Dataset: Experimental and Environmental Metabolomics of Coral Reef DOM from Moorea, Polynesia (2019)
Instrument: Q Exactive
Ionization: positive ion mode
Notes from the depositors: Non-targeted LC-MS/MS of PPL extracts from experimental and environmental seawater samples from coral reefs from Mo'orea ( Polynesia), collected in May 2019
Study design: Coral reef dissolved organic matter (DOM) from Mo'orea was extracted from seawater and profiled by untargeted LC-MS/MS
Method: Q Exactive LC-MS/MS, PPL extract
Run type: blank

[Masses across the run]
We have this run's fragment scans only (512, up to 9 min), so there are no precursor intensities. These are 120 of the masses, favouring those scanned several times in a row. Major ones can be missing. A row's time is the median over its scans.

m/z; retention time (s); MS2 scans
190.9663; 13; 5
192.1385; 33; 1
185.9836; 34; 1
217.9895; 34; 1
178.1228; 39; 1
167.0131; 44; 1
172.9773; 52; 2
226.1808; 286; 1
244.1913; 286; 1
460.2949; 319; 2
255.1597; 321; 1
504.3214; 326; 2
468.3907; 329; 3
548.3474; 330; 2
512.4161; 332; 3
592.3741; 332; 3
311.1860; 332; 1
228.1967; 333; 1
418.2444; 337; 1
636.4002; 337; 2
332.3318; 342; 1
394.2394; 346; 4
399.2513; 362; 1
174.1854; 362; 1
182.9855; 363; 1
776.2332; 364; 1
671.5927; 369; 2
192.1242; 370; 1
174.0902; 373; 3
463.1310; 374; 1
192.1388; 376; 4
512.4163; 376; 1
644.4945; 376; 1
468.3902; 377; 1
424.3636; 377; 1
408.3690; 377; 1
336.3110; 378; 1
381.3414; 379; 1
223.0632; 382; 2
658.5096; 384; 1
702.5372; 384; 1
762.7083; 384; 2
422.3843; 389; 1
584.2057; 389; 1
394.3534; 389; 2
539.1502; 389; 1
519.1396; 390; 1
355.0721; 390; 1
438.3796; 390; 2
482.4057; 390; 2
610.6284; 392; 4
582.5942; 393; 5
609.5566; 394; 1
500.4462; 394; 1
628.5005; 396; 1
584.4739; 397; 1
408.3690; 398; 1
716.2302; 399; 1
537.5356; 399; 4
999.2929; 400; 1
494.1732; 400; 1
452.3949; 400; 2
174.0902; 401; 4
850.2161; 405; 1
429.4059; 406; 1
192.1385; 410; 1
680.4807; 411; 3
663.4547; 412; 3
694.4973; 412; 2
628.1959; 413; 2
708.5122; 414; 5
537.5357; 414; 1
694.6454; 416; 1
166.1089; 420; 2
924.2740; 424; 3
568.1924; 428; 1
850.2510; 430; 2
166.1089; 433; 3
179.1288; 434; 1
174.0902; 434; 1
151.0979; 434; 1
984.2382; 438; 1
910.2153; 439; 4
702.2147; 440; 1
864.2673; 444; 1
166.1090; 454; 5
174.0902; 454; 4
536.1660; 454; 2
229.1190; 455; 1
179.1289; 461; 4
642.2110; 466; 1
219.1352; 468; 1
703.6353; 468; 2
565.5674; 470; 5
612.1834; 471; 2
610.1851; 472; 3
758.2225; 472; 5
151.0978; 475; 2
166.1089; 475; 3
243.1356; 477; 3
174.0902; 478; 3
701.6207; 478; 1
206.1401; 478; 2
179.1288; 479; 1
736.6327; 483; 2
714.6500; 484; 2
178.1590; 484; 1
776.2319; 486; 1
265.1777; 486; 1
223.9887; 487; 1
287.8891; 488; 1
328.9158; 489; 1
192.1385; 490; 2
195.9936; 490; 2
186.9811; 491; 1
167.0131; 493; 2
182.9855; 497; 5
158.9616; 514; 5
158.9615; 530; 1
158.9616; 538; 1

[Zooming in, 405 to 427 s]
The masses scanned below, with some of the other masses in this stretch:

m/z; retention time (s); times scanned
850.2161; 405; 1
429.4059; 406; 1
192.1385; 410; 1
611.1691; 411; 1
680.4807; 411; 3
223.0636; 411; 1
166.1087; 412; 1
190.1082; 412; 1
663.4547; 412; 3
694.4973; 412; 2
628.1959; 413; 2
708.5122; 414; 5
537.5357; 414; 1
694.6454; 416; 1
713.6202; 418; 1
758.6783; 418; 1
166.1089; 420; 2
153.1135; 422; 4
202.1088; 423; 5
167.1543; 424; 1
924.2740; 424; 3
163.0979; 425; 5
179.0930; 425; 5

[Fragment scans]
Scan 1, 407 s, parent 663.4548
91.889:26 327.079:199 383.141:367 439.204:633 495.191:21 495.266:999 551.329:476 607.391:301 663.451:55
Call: Tris(2,4-di-tert-butylphenyl)phosphate, C42H63O4P, [M+H]+, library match (level 2). SMILES CC(C)(C)c1ccc(OP(=O)(Oc2ccc(C(C)(C)C)cc2C(C)(C)C)Oc2ccc(C(C)(C)C)cc2C(C)(C)C)c(C(C)(C)C)c1 A positional isomer or stereoisomer could give the same spectrum. (Organic acids and derivatives / Organic phosphoric acids and derivatives).
Peak assignments:
  663.451 = C42H64O4P+ (precursor)
  607.391 = C38H56O4P+ loss of C4H8
  551.329 = C34H48O4P+
  495.266 = C30H40O4P+
  439.204 = C26H32O4P+
  383.141 = C22H24O4P+

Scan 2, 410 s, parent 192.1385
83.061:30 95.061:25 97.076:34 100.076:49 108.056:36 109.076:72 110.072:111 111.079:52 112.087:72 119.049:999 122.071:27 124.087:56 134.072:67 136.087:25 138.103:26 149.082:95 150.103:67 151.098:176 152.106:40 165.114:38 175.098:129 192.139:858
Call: Ion formula C12H18NO+; adduct and structure open. Class: Benzene and substituted derivatives.
Peak assignments:
  192.139 = C12H18NO+ (precursor)
  119.049 = C8H7O+ loss of C4H11N
  100.076 = C5H10NO+ loss of C7H8

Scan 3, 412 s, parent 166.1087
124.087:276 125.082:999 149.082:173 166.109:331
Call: Ion formula C7H12N5+; adduct and structure open.
Peak assignments:
  166.109 = C7H12N5+ (precursor)
  149.082 = C7H9N4+ loss of NH3
  125.082 = C5H9N4+ loss of C2H3N
  124.087 = C6H10N3+ loss of CH2N2

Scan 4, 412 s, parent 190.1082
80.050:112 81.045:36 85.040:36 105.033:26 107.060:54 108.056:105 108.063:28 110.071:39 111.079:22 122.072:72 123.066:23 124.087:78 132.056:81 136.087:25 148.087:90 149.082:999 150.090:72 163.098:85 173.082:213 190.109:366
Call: Ion formula C9H12N5+; adduct and structure open.
Peak assignments:
  190.109 = C9H12N5+ (precursor)
  173.082 = C9H9N4+ loss of NH3
  163.098 = C8H11N4+ loss of HCN
  149.082 = C7H9N4+ loss of C2H3N
  148.087 = C8H10N3+ loss of CH2N2
  132.056 = C7H6N3+ loss of C2H6N2
  124.087 = C6H10N3+ loss of C3H2N2
  122.072 = C6H8N3+ loss of C3H4N2
  108.056 = C5H6N3+ loss of C4H6N2
  107.060 = C6H7N2+ loss of C3H5N3
  80.050 = C5H6N+

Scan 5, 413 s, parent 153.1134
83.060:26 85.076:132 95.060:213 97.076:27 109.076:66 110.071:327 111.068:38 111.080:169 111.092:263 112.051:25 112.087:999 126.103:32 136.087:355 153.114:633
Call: Ion formula C7H13N4+; adduct and structure open.
Peak assignments:
  153.114 = C7H13N4+ (precursor)
  136.087 = C7H10N3+ loss of NH3
  112.087 = C5H10N3+ loss of C2H3N
  111.092 = C6H11N2+ loss of CH2N2
  110.071 = C5H8N3+ loss of C2H5N
  109.076 = C6H9N2+ loss of CH4N2
  95.060 = C5H7N2+ loss of C2H6N2
  85.076 = C4H9N2+ loss of C3H4N2

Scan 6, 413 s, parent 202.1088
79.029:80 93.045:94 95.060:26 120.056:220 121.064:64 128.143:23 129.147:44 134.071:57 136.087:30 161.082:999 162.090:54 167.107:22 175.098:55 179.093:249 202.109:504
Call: Ion formula C10H12N5+; adduct and structure open.
Peak assignments:
  202.109 = C10H12N5+ (precursor)
  175.098 = C9H11N4+ loss of HCN
  161.082 = C8H9N4+ loss of C2H3N
  134.071 = C7H8N3+ loss of C3H4N2
  120.056 = C6H6N3+ loss of C4H6N2
  93.045 = C5H5N2+
  79.029 = C4H3N2+

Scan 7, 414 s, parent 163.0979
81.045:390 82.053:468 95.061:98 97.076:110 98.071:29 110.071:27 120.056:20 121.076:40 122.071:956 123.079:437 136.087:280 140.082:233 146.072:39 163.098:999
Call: Ion formula C8H11N4+; adduct and structure open.
Peak assignments:
  163.098 = C8H11N4+ (precursor)
  146.072 = C8H8N3+ loss of NH3
  136.087 = C7H10N3+ loss of HCN
  123.079 = C6H9N3+•
  122.071 = C6H8N3+ loss of C2H3N
  121.076 = C7H9N2+ loss of CH2N2
  97.076 = C5H9N2+ loss of C3H2N2
  95.061 = C5H7N2+ loss of C3H4N2
  81.045 = C4H5N2+ loss of C4H6N2

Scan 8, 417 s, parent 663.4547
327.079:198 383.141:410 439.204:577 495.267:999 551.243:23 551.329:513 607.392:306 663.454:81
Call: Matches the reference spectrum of Tris(2,4-di-tert-butylphenyl)phosphate. Formula C42H63O4P, ion [M+H]+, structure CC(C)(C)c1ccc(OP(=O)(Oc2ccc(C(C)(C)C)cc2C(C)(C)C)Oc2ccc(C(C)(C)C)cc2C(C)(C)C)c(C(C)(C)C)c1. Compound class: Organic acids and derivatives / Organic phosphoric acids and derivatives.
Peak assignments:
  663.454 = C42H64O4P+ (precursor)
  607.392 = C38H56O4P+ loss of C4H8
  551.329 = C34H48O4P+
  495.267 = C30H40O4P+
  439.204 = C26H32O4P+
  383.141 = C22H24O4P+

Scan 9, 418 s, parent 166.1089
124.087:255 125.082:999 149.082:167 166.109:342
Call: Ion formula C7H12N5+; adduct and structure open.
Peak assignments:
  166.109 = C7H12N5+ (precursor)
  149.082 = C7H9N4+ loss of NH3
  125.082 = C5H9N4+ loss of C2H3N
  124.087 = C6H10N3+ loss of CH2N2

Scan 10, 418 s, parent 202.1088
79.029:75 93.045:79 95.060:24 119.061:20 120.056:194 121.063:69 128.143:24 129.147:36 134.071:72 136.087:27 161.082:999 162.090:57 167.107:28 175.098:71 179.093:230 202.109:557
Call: Ion formula C10H12N5+; adduct and structure open.
Peak assignments:
  202.109 = C10H12N5+ (precursor)
  175.098 = C9H11N4+ loss of HCN
  161.082 = C8H9N4+ loss of C2H3N
  134.071 = C7H8N3+ loss of C3H4N2
  120.056 = C6H6N3+ loss of C4H6N2
  93.045 = C5H5N2+
  79.029 = C4H3N2+

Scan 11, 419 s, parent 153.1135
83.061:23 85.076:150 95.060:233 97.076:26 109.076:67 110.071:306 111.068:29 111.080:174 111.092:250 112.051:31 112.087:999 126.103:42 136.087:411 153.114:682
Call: Ion formula C7H13N4+; adduct and structure open.
Peak assignments:
  153.114 = C7H13N4+ (precursor)
  136.087 = C7H10N3+ loss of NH3
  126.103 = C6H12N3+ loss of HCN
  112.087 = C5H10N3+ loss of C2H3N
  111.092 = C6H11N2+ loss of CH2N2
  110.071 = C5H8N3+ loss of C2H5N
  109.076 = C6H9N2+ loss of CH4N2
  95.060 = C5H7N2+ loss of C2H6N2
  85.076 = C4H9N2+ loss of C3H4N2

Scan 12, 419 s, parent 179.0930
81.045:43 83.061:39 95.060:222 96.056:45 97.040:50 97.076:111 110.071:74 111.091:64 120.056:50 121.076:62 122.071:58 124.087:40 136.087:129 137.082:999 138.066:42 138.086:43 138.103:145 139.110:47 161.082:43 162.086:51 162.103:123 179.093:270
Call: Ion formula C8H11N4O+; adduct and structure open.
Peak assignments:
  179.093 = C8H11N4O+ (precursor)
  161.082 = C8H9N4+ loss of H2O
  138.066 = C6H8N3O+ loss of C2H3N
  137.082 = C6H9N4+ loss of C2H2O
  136.087 = C7H10N3+ loss of HNCO
  124.087 = C6H10N3+ loss of C2HNO
  122.071 = C6H8N3+ loss of C2H3NO
  121.076 = C7H9N2+ loss of CH2N2O
  120.056 = C6H6N3+ loss of C2H5NO
  111.091 = C6H11N2+ loss of C2N2O
  110.071 = C5H8N3+ loss of C3H3NO
  97.076 = C5H9N2+ loss of C3H2N2O
  97.040 = C4H5N2O+ loss of C4H6N2
  96.056 = C4H6N3+ loss of C4H5NO
  95.060 = C5H7N2+ loss of C3H4N2O
  81.045 = C4H5N2+ loss of C4H6N2O

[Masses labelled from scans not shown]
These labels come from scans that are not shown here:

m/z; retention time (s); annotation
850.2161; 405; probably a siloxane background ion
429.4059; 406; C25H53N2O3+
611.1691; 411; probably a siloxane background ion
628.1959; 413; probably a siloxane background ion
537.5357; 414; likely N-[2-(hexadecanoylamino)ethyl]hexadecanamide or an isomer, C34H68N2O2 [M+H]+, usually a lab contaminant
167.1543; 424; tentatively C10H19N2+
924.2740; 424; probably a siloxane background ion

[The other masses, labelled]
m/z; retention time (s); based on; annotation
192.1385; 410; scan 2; C12H18NO+
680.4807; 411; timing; probably [M+NH4]+ of the molecule that gives 663.4547 (putatively Tris(2,4-di-tert-butylphenyl)phosphate), usually a lab contaminant
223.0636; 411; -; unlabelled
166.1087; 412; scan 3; C7H12N5+
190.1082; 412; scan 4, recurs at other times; C9H12N5+ (perhaps background, or a peak's tail)
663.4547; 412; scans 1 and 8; putatively Tris(2,4-di-tert-butylphenyl)phosphate, C42H63O4P [M+H]+, usually a lab contaminant
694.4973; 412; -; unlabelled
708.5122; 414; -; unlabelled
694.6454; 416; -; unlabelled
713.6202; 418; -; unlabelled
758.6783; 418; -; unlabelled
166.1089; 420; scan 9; C7H12N5+
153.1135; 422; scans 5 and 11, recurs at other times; C7H13N4+ (perhaps background, or a peak's tail)
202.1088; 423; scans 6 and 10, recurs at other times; C10H12N5+ (perhaps background, or a peak's tail)
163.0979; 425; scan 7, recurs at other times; C8H11N4+ (perhaps background, or a peak's tail)
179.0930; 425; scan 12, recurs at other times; C8H11N4O+ (perhaps background, or a peak's tail)

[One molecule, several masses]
- At 412 s, 2 masses probably come from one molecule, putatively Tris(2,4-di-tert-butylphenyl)phosphate (C42H63O4P), usually a lab contaminant: 663.4547 [M+H]+ and 680.4807 [M+NH4]+.